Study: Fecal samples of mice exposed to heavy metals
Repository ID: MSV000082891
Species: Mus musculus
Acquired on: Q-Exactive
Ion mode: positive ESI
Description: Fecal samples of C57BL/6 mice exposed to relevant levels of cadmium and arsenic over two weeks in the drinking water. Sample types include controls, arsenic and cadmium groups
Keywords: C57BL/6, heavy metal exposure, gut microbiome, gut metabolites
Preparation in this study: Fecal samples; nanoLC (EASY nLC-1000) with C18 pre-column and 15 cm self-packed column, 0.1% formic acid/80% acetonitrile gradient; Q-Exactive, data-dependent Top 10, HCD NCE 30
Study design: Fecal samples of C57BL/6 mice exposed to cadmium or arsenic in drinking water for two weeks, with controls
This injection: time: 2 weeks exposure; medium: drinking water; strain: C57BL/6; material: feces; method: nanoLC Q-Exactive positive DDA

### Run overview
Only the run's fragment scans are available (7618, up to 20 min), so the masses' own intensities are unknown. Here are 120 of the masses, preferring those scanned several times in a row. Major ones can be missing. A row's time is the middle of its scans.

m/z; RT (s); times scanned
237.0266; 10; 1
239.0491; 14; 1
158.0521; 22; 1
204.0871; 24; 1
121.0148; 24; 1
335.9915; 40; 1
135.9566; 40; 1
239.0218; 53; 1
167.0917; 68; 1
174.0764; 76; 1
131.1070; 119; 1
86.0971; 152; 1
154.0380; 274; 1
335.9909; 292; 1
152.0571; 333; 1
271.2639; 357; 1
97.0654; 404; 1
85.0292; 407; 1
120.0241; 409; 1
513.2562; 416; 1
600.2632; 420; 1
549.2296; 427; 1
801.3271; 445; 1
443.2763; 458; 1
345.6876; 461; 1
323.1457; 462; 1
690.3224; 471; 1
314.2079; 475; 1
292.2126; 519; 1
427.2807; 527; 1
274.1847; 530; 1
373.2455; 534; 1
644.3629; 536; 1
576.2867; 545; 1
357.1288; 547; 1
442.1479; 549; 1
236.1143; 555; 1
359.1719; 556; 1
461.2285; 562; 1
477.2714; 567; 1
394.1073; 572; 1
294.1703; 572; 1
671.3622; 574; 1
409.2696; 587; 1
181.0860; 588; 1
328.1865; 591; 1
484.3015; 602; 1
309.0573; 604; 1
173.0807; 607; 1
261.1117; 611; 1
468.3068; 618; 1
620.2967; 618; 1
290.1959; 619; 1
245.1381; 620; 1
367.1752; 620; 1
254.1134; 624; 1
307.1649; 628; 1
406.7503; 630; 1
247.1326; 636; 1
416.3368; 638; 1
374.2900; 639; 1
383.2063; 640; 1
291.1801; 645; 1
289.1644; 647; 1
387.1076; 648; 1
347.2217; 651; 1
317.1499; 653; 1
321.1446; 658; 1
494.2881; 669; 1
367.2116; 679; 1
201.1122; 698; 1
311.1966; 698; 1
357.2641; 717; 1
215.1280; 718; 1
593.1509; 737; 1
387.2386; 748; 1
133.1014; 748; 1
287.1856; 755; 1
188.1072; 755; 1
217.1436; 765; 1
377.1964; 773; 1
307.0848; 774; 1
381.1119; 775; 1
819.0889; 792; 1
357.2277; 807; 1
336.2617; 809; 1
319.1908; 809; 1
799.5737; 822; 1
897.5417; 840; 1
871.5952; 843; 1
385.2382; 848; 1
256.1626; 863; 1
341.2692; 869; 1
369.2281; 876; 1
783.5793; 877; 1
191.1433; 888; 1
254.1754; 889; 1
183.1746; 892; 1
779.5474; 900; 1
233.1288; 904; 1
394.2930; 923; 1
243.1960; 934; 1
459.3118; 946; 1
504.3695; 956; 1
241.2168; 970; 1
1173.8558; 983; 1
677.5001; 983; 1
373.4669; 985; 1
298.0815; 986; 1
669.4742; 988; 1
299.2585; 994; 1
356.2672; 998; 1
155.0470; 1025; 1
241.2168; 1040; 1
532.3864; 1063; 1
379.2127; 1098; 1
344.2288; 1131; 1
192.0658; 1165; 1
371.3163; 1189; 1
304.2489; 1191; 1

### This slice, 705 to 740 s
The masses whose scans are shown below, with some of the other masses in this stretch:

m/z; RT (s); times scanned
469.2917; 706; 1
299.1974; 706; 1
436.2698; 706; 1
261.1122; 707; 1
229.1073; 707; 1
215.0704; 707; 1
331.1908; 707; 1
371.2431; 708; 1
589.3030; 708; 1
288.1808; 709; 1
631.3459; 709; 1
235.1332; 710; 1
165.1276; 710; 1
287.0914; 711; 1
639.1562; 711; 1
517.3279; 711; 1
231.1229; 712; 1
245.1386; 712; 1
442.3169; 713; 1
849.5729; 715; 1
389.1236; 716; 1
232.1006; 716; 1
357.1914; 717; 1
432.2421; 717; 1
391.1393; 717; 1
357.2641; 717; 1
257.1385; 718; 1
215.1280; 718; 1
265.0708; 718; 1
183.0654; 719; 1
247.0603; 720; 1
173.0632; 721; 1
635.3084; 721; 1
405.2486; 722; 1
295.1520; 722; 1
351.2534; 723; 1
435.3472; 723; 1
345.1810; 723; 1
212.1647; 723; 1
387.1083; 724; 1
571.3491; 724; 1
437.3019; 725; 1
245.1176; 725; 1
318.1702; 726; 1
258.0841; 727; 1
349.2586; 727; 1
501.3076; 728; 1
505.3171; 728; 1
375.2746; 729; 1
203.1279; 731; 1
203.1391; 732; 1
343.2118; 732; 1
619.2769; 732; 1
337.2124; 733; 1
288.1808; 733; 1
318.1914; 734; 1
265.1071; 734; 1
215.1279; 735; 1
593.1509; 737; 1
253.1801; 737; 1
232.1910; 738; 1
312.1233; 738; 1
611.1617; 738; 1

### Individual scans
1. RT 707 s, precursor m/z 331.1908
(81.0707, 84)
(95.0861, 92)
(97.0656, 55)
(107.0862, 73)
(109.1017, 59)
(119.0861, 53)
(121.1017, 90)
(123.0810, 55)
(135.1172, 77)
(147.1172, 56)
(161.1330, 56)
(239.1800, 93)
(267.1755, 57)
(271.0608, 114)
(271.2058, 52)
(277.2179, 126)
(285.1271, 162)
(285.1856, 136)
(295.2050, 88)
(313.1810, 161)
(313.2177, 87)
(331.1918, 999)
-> The ion is C20H27O4+. Estimated probability 0.98.
Peaks: m/z 81.0707 C6H9+; m/z 95.0861 C7H11+; m/z 97.0656 C6H9O+; m/z 107.0862 C8H11+; m/z 109.1017 C8H13+; m/z 119.0861 C9H11+; m/z 121.1017 C9H13+; m/z 123.0810 C8H11O+; m/z 135.1172 C10H15+; m/z 147.1172 C11H15+; m/z 161.1330 C12H17+; m/z 239.1800 C18H23+; m/z 267.1755 C19H23O+; m/z 285.1856 C19H25O2+; m/z 313.1810 C20H25O3+; m/z 331.1918 precursor

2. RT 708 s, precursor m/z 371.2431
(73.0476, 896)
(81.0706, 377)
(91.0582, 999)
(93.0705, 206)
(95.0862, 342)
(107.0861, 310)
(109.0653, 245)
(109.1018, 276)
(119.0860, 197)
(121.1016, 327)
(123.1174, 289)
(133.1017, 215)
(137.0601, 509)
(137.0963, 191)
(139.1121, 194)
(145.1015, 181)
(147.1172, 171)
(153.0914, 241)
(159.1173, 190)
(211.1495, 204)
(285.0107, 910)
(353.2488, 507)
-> Fragments with one fitting formula: 159.1173 C12H15+, 147.1172 C11H15+, 145.1015 C11H13+, 133.1017 C10H13+, 123.1174 C9H15+, 121.1016 C9H13+, 119.0860 C9H11+, 109.1018 C8H13+, 109.0653 C7H9O+, 107.0861 C8H11+, 95.0862 C7H11+, 93.0705 C7H9+, 81.0706 C6H9+.

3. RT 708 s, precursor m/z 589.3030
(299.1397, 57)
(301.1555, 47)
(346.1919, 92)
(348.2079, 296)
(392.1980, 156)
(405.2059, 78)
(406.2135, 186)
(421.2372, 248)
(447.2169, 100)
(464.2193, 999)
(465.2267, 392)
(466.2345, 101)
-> Likely formula C33H40N4O6 ([M+H]+, ion C33H41N4O6+). Estimated probability 0.86.
Peaks: m/z 299.1397 C17H19N2O3+; m/z 301.1555 C17H21N2O3+; m/z 346.1919 C22H24N3O+; m/z 348.2079 C22H26N3O+; m/z 392.1980 C23H26N3O3+; m/z 406.2135 C24H28N3O3+; m/z 421.2372 C22H33N2O6+; m/z 464.2193 C26H30N3O5+; m/z 465.2267 C26H31N3O5+•; m/z 466.2345 C26H32N3O5+
Candidates for C33H40N4O6 [M+H]+, with the chance of each: CC=C1C(=CC2=NC(=Cc3[nH]c(CC4NC(=O)C(CC)=C4C)c(C)c3CCC(=O)O)C(CCC(=O)O)=C2C)NC(=O)C1C (in silico) 0.13; not listed 0.87

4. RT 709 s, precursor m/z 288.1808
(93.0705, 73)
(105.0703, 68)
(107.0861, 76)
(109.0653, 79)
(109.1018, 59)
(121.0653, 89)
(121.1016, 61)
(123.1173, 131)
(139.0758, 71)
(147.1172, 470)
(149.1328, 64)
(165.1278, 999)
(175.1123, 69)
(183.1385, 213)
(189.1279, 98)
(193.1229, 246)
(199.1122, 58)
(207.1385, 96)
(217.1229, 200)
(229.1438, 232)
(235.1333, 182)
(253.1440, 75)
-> Tentative composition C14H26NO5+. Estimated probability 0.72.
Peaks: m/z 93.0705 C7H9+; m/z 105.0703 C8H9+; m/z 107.0861 C8H11+; m/z 109.0653 C7H9O+; m/z 109.1018 C8H13+; m/z 121.0653 C8H9O+; m/z 121.1016 C9H13+; m/z 123.1173 C9H15+; m/z 139.0758 C8H11O2+; m/z 147.1172 C11H15+; m/z 149.1328 C11H17+; m/z 165.1278 C11H17O+; m/z 175.1123 C12H15O+; m/z 183.1385 C11H19O2+; m/z 189.1279 C13H17O+; m/z 193.1229 C12H17O2+; m/z 199.1122 C14H15O+; m/z 207.1385 C13H19O2+; m/z 217.1229 C14H17O2+; m/z 229.1438 C12H21O4+; m/z 235.1333 C14H19O3+; m/z 253.1440 C14H21O4+

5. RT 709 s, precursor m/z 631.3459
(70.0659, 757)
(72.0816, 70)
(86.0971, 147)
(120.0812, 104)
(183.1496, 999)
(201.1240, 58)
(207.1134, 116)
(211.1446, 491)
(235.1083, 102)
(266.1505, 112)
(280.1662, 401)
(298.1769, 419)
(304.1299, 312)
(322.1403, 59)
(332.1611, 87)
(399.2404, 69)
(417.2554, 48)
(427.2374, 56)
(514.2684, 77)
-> Likely formula C31H46N6O8 ([M+H]+, ion C31H47N6O8+). Estimated probability 1.00. Class: Carboxylic acids and derivatives.
Peaks: m/z 70.0659 C4H8N+; m/z 72.0816 C4H10N+; m/z 86.0971 C5H12N+; m/z 120.0812 C8H10N+; m/z 183.1496 C10H19N2O+; m/z 201.1240 C9H17N2O3+; m/z 207.1134 C11H15N2O2+; m/z 211.1446 C11H19N2O2+; m/z 235.1083 C12H15N2O3+; m/z 266.1505 C13H20N3O3+; m/z 280.1662 C14H22N3O3+; m/z 298.1769 C14H24N3O4+; m/z 304.1299 C15H18N3O4+; m/z 322.1403 C15H20N3O5+; m/z 332.1611 C17H22N3O4+; m/z 417.2554 C27H33N2O2+; m/z 514.2684 C26H36N5O6+

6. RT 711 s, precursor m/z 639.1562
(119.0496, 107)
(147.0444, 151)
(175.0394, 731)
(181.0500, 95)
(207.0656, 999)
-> The ion is C28H31O17+. Estimated probability 0.99.
Peaks: m/z 119.0496 C8H7O+; m/z 147.0444 C9H7O2+; m/z 175.0394 C10H7O3+; m/z 181.0500 C9H9O4+; m/z 207.0656 C11H11O4+

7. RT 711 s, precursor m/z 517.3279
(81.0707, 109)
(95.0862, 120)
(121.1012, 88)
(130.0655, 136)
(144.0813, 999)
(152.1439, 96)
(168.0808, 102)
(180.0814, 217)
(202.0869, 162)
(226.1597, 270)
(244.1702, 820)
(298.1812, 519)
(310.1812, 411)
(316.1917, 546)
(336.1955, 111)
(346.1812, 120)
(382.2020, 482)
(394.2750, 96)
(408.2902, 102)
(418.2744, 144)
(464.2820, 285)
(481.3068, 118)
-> Precursor loses 2 H2O to 481.3068. Tentative formulas, best first: C29H45N2O6+ 0.53. Under C29H45N2O6+: assigned product ions: 481.3068 C29H41N2O4+, 464.2820 C29H38NO4+, 418.2744 C28H36NO2+, 408.2902 C27H38NO2+, 394.2750 C26H36NO2+, 316.1917 C19H26NO3+, 310.1812 C20H24NO2+, 298.1812 C19H24NO2+, 244.1702 C16H22NO+, 226.1597 C16H20N+, 202.0869 C12H12NO2+, 180.0814 C13H10N+, 168.0808 C12H10N+, 152.1439 C10H18N+, 144.0813 C10H10N+, 130.0655 C9H8N+, 121.1012 C9H13+, 95.0862 C7H11+, 81.0707 C6H9+.

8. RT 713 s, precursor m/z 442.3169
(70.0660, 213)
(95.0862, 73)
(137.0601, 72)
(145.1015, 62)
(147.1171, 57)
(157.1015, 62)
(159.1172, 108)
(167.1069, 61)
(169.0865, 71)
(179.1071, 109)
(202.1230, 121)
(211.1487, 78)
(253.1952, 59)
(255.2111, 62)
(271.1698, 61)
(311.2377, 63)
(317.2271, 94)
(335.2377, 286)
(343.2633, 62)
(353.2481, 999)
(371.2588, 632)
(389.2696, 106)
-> The ion is C24H44NO6+. Estimated probability 0.99.
Peaks: m/z 95.0862 C7H11+; m/z 137.0601 C8H9O2+; m/z 145.1015 C11H13+; m/z 147.1171 C11H15+; m/z 157.1015 C12H13+; m/z 159.1172 C12H15+; m/z 167.1069 C10H15O2+; m/z 169.0865 C9H13O3+; m/z 179.1071 C11H15O2+; m/z 202.1230 C13H16NO+; m/z 211.1487 C16H19+; m/z 311.2377 C22H31O+; m/z 343.2633 C23H35O2+; m/z 353.2481 C24H33O2+; m/z 371.2588 C24H35O3+; m/z 389.2696 C24H37O4+

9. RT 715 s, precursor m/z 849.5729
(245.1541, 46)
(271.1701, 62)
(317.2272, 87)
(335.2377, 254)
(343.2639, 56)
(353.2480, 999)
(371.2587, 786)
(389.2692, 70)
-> The ion is C48H81O12+. Estimated probability 1.00.
Peaks: m/z 245.1541 C16H21O2+; m/z 271.1701 C18H23O2+; m/z 317.2272 C24H29+; m/z 335.2377 C24H31O+; m/z 343.2639 C23H35O2+; m/z 353.2480 C24H33O2+; m/z 371.2587 C24H35O3+; m/z 389.2692 C24H37O4+

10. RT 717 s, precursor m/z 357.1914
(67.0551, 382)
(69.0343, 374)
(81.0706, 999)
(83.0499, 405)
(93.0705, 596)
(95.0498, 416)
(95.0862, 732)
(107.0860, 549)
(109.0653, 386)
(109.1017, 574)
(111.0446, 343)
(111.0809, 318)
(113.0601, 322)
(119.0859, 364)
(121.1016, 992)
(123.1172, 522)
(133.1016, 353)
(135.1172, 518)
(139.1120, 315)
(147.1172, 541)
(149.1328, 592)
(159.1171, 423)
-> Tentative composition C18H29O7+. This ion alone may not settle the call. Estimated probability 0.73.
Peaks: m/z 67.0551 C5H7+; m/z 69.0343 C4H5O+; m/z 81.0706 C6H9+; m/z 83.0499 C5H7O+; m/z 93.0705 C7H9+; m/z 95.0498 C6H7O+; m/z 95.0862 C7H11+; m/z 107.0860 C8H11+; m/z 109.0653 C7H9O+; m/z 109.1017 C8H13+; m/z 111.0446 C6H7O2+; m/z 111.0809 C7H11O+; m/z 113.0601 C6H9O2+; m/z 119.0859 C9H11+; m/z 121.1016 C9H13+; m/z 123.1172 C9H15+; m/z 133.1016 C10H13+; m/z 135.1172 C10H15+; m/z 139.1120 C9H15O+; m/z 147.1172 C11H15+; m/z 149.1328 C11H17+; m/z 159.1171 C12H15+

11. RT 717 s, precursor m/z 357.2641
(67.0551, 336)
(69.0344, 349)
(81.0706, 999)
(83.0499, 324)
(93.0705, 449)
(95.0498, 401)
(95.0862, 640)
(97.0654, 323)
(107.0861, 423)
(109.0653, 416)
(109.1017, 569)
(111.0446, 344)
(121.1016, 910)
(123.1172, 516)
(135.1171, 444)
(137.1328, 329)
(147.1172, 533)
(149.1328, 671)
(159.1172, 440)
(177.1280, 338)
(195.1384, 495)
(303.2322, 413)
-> Likely formula C20H36O5 ([M+H]+, ion C20H37O5+). Estimated probability 0.77.
Peaks: m/z 67.0551 C5H7+; m/z 69.0344 C4H5O+; m/z 81.0706 C6H9+; m/z 83.0499 C5H7O+; m/z 93.0705 C7H9+; m/z 95.0498 C6H7O+; m/z 95.0862 C7H11+; m/z 97.0654 C6H9O+; m/z 107.0861 C8H11+; m/z 109.0653 C7H9O+; m/z 109.1017 C8H13+; m/z 111.0446 C6H7O2+; m/z 121.1016 C9H13+; m/z 123.1172 C9H15+; m/z 135.1171 C10H15+; m/z 137.1328 C10H17+; m/z 147.1172 C11H15+; m/z 149.1328 C11H17+; m/z 159.1172 C12H15+; m/z 177.1280 C12H17O+; m/z 195.1384 C12H19O2+; m/z 303.2322 C20H31O2+

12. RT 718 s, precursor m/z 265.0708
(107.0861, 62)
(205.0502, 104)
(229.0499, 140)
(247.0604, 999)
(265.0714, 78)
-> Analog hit: Citrinin | CC1=c2c(C)c(O)c(C(=O)O)c(O)c2=COC1C | [M+H]+ | delta +13.9793 | +O -H2. Ion C13H13O6+, neutral C13H12O6. The formula is firmer than the structure.
Peaks: m/z 205.0502 C11H9O4+; m/z 229.0499 C13H9O4+; m/z 247.0604 C13H11O5+; m/z 265.0714 precursor

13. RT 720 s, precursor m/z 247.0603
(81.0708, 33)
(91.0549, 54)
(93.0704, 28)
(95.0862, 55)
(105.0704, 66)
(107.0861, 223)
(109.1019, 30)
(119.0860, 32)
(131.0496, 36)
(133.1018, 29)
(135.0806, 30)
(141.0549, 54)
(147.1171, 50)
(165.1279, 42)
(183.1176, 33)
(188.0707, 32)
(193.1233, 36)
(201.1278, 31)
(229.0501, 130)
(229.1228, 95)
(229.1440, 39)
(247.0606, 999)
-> Tentative composition C13H11O5+.

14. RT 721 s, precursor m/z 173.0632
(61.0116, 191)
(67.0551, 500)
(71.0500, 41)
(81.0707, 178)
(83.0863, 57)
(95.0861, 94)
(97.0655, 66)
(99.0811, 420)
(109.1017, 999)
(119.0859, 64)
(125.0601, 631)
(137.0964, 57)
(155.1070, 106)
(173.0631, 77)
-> Likely formula C8H12O2S ([M+H]+, ion C8H13O2S+). Estimated probability 0.87.
Peaks: m/z 61.0116 C2H5S+; m/z 67.0551 C5H7+; m/z 71.0500 C4H7O+; m/z 81.0707 C6H9+; m/z 83.0863 C6H11+; m/z 95.0861 C7H11+; m/z 97.0655 C6H9O+; m/z 99.0811 C6H11O+; m/z 109.1017 C8H13+; m/z 125.0601 C7H9O2+; m/z 173.0631 precursor

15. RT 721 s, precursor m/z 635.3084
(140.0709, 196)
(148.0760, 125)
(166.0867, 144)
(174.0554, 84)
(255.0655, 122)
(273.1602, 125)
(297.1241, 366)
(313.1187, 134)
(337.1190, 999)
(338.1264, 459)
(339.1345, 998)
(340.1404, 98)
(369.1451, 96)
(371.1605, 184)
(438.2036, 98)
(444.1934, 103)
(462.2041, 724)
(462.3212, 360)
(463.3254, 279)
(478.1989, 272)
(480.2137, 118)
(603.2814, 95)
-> Likely formula C34H42N4O8 ([M+H]+, ion C34H43N4O8+). Estimated probability 0.94.
Peaks: m/z 140.0709 C7H10NO2+; m/z 148.0760 C9H10NO+; m/z 166.0867 C9H12NO2+; m/z 174.0554 C10H8NO2+; m/z 255.0655 C15H11O4+; m/z 273.1602 C16H21N2O2+; m/z 297.1241 C17H17N2O3+; m/z 313.1187 C17H17N2O4+; m/z 337.1190 C19H17N2O4+; m/z 338.1264 C16H20NO7+; m/z 339.1345 C19H19N2O4+; m/z 369.1451 C20H21N2O5+; m/z 371.1605 C20H23N2O5+; m/z 438.2036 C24H28N3O5+; m/z 444.1934 C26H26N3O4+; m/z 462.2041 C26H28N3O5+; m/z 478.1989 C26H28N3O6+; m/z 480.2137 C26H30N3O6+; m/z 603.2814 C33H39N4O7+
Candidates for C34H42N4O8 [M+H]+, with the chance of each: CCC1=C(C)C(Cc2[nH]c(C3c4[nH]c(CC5NC(=O)C(C)=C5CCO)c(C)c4C(=O)C3C(=O)OC)c(CCC(=O)O)c2C)NC1=O (in silico) 0.21; not listed 0.79

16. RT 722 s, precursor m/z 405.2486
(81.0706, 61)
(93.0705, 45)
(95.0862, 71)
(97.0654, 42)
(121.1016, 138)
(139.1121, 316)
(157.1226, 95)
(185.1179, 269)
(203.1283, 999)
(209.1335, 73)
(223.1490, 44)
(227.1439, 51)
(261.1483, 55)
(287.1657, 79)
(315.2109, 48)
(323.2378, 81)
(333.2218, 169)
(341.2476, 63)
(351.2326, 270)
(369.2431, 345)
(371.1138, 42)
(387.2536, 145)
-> The ion is C20H37O8+. Estimated probability 0.99.
Peaks: m/z 81.0706 C6H9+; m/z 93.0705 C7H9+; m/z 95.0862 C7H11+; m/z 97.0654 C6H9O+; m/z 121.1016 C9H13+; m/z 139.1121 C9H15O+; m/z 157.1226 C9H17O2+; m/z 185.1179 C10H17O3+; m/z 203.1283 C10H19O4+; m/z 209.1335 C16H17+; m/z 287.1657 C18H23O3+

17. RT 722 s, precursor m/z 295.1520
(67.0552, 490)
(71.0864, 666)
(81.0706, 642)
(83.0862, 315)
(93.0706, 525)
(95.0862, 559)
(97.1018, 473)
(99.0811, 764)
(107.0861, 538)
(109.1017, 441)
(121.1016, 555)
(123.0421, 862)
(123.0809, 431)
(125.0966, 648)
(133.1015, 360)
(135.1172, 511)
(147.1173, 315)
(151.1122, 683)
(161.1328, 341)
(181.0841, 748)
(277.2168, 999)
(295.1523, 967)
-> The ion is C14H24NaO5+. This ion alone may not settle the call. Estimated probability 0.97.
Peaks: m/z 67.0552 C5H7+; m/z 71.0864 C5H11+; m/z 81.0706 C6H9+; m/z 83.0862 C6H11+; m/z 93.0706 C7H9+; m/z 95.0862 C7H11+; m/z 97.1018 C7H13+; m/z 99.0811 C6H11O+; m/z 107.0861 C8H11+; m/z 109.1017 C8H13+; m/z 121.1016 C9H13+; m/z 123.0421 C5H8NaO2+; m/z 123.0809 C8H11O+; m/z 125.0966 C8H13O+; m/z 133.1015 C10H13+; m/z 135.1172 C10H15+; m/z 147.1173 C11H15+; m/z 151.1122 C10H15O+; m/z 161.1328 C12H17+; m/z 181.0841 C8H14NaO3+; m/z 295.1523 precursor

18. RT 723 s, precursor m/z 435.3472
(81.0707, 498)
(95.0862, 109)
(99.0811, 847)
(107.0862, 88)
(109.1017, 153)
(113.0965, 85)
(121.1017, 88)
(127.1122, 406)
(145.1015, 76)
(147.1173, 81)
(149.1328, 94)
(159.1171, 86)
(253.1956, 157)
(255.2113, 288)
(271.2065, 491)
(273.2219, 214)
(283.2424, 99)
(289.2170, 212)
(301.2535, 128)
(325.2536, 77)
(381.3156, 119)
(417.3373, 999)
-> The ion is C27H47O4+. Estimated probability 1.00. Class: Steroids and steroid derivatives.
Peaks: m/z 81.0707 C6H9+; m/z 95.0862 C7H11+; m/z 99.0811 C6H11O+; m/z 107.0862 C8H11+; m/z 109.1017 C8H13+; m/z 113.0965 C7H13O+; m/z 121.1017 C9H13+; m/z 127.1122 C8H15O+; m/z 145.1015 C11H13+; m/z 147.1173 C11H15+; m/z 149.1328 C11H17+; m/z 159.1171 C12H15+; m/z 273.2219 C19H29O+; m/z 289.2170 C19H29O2+; m/z 301.2535 C21H33O+; m/z 381.3156 C27H41O+; m/z 417.3373 C27H45O3+

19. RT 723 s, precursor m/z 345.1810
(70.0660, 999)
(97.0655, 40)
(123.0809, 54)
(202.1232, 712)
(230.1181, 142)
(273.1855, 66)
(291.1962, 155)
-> Likely formula C19H24N2O4 ([M+H]+, ion C19H25N2O4+). Estimated probability 0.93.
Peaks: m/z 70.0660 C4H8N+; m/z 97.0655 C6H9O+; m/z 123.0809 C8H11O+; m/z 202.1232 C13H16NO+; m/z 230.1181 C14H16NO2+; m/z 273.1855 C18H25O2+

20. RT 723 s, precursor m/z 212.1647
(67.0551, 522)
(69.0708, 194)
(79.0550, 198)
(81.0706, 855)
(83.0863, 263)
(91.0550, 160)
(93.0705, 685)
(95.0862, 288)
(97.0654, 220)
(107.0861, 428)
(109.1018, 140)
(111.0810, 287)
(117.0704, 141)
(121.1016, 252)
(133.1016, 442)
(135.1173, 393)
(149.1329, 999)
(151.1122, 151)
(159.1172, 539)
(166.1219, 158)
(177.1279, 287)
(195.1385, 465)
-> The ion is C12H22NO2+. Estimated probability 1.00.
Peaks: m/z 67.0551 C5H7+; m/z 69.0708 C5H9+; m/z 79.0550 C6H7+; m/z 81.0706 C6H9+; m/z 83.0863 C6H11+; m/z 91.0550 C7H7+; m/z 93.0705 C7H9+; m/z 95.0862 C7H11+; m/z 97.0654 C6H9O+; m/z 107.0861 C8H11+; m/z 109.1018 C8H13+; m/z 111.0810 C7H11O+; m/z 117.0704 C9H9+; m/z 121.1016 C9H13+; m/z 133.1016 C10H13+; m/z 135.1173 C10H15+; m/z 149.1329 C11H17+; m/z 151.1122 C10H15O+; m/z 159.1172 C12H15+; m/z 177.1279 C12H17O+; m/z 195.1385 C12H19O2+

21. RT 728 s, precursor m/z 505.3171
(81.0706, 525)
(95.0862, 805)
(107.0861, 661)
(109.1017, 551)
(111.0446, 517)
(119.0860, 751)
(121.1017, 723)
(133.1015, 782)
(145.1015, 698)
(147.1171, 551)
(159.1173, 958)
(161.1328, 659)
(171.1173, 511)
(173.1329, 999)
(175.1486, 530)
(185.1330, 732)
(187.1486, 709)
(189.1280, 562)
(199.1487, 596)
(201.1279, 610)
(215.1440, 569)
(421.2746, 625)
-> Likely formula C29H44O7 ([M+H]+, ion C29H45O7+). Estimated probability 0.84.
Peaks: m/z 81.0706 C6H9+; m/z 95.0862 C7H11+; m/z 107.0861 C8H11+; m/z 109.1017 C8H13+; m/z 111.0446 C6H7O2+; m/z 119.0860 C9H11+; m/z 121.1017 C9H13+; m/z 133.1015 C10H13+; m/z 145.1015 C11H13+; m/z 147.1171 C11H15+; m/z 159.1173 C12H15+; m/z 161.1328 C12H17+; m/z 171.1173 C13H15+; m/z 173.1329 C13H17+; m/z 175.1486 C13H19+; m/z 185.1330 C14H17+; m/z 187.1486 C14H19+; m/z 189.1280 C13H17O+; m/z 199.1487 C15H19+; m/z 201.1279 C14H17O+; m/z 215.1440 C15H19O+; m/z 421.2746 C28H37O3+

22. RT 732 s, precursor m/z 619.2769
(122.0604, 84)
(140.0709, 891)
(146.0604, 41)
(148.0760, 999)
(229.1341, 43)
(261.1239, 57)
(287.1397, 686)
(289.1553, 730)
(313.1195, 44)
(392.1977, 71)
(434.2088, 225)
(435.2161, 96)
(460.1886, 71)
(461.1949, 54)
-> Likely formula C33H38N4O8 ([M+H]+, ion C33H39N4O8+). Estimated probability 0.90.
Peaks: m/z 122.0604 C7H8NO+; m/z 140.0709 C7H10NO2+; m/z 146.0604 C9H8NO+; m/z 148.0760 C9H10NO+; m/z 229.1341 C14H17N2O+; m/z 261.1239 C14H17N2O3+; m/z 287.1397 C16H19N2O3+; m/z 289.1553 C16H21N2O3+; m/z 313.1195 C17H17N2O4+; m/z 392.1977 C23H26N3O3+; m/z 434.2088 C25H28N3O4+; m/z 435.2161 C22H31N2O7+; m/z 460.1886 C26H26N3O5+; m/z 461.1949 C23H29N2O8+
Candidates for C33H38N4O8 [M+H]+, with the chance of each: C=CC1=C(C)C(Cc2[nH]c(C3c4[nH]c(CC5NC(=O)C(C)=C5CCO)c(C)c4C(=O)C3C(=O)O)c(CCC(=O)O)c2C)NC1=O (in silico) 0.19; not listed 0.81

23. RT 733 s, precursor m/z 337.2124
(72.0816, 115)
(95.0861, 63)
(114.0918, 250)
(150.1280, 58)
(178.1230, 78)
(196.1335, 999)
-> Tentative composition C18H29N2O4+. Estimated probability 0.59.
Peaks: m/z 72.0816 C4H10N+; m/z 95.0861 C7H11+; m/z 114.0918 C6H12NO+; m/z 150.1280 C10H16N+; m/z 178.1230 C11H16NO+; m/z 196.1335 C11H18NO2+

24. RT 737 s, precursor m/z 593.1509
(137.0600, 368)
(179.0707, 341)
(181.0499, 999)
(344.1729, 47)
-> Tentative composition C27H29O15+. Estimated probability 0.53.
Peaks: m/z 137.0600 C8H9O2+; m/z 179.0707 C10H11O3+; m/z 181.0499 C9H9O4+

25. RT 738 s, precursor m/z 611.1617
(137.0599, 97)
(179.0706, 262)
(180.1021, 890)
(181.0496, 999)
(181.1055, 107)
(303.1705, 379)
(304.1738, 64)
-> Tentative composition C27H31O16+. This ion alone may not settle the call.

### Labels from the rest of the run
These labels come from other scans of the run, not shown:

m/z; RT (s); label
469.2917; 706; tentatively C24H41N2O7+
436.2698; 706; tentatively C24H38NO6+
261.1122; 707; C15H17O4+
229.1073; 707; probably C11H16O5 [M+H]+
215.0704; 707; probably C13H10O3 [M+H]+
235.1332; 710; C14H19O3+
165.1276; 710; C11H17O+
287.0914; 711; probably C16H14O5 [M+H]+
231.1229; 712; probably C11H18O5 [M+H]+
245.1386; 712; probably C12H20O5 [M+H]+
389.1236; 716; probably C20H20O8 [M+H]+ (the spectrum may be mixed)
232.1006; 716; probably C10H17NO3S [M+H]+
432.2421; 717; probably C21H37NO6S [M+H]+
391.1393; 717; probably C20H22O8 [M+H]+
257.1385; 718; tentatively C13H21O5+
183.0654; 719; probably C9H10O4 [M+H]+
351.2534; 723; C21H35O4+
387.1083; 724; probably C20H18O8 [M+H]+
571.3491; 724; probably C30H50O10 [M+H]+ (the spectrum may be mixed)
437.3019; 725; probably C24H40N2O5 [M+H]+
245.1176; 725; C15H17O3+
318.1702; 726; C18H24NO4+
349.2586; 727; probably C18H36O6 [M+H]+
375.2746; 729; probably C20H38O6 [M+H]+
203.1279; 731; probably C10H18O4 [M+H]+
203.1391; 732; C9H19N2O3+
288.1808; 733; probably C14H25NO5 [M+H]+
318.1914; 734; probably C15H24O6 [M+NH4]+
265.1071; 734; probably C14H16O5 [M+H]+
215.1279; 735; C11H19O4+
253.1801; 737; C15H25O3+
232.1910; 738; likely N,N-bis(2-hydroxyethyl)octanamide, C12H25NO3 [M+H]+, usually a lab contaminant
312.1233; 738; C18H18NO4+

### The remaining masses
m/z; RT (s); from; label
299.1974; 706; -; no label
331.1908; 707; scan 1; C20H27O4+
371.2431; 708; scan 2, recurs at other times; no label (perhaps background, or a peak's tail)
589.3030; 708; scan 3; probably C33H40N4O6 [M+H]+
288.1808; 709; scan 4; tentatively C14H26NO5+
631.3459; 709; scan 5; probably C31H46N6O8 [M+H]+
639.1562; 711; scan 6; C28H31O17+
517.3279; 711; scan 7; no label
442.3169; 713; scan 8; C24H44NO6+
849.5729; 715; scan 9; C48H81O12+
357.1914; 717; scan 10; tentatively C18H29O7+
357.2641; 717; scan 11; probably C20H36O5 [M+H]+
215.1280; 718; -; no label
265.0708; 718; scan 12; probably C13H12O6 [M+H]+
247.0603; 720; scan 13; tentatively C13H11O5+
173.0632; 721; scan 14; probably C8H12O2S [M+H]+
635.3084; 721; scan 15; probably C34H42N4O8 [M+H]+
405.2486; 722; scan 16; C20H37O8+
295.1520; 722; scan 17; probably C14H24NaO5+
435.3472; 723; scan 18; C27H47O4+
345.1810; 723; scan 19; probably C19H24N2O4 [M+H]+
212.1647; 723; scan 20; C12H22NO2+
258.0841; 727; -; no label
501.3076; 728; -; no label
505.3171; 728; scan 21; probably C29H44O7 [M+H]+
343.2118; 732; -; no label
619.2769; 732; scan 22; probably C33H38N4O8 [M+H]+
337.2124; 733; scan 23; tentatively C18H29N2O4+
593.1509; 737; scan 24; tentatively C27H29O15+
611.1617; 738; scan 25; tentatively C27H31O16+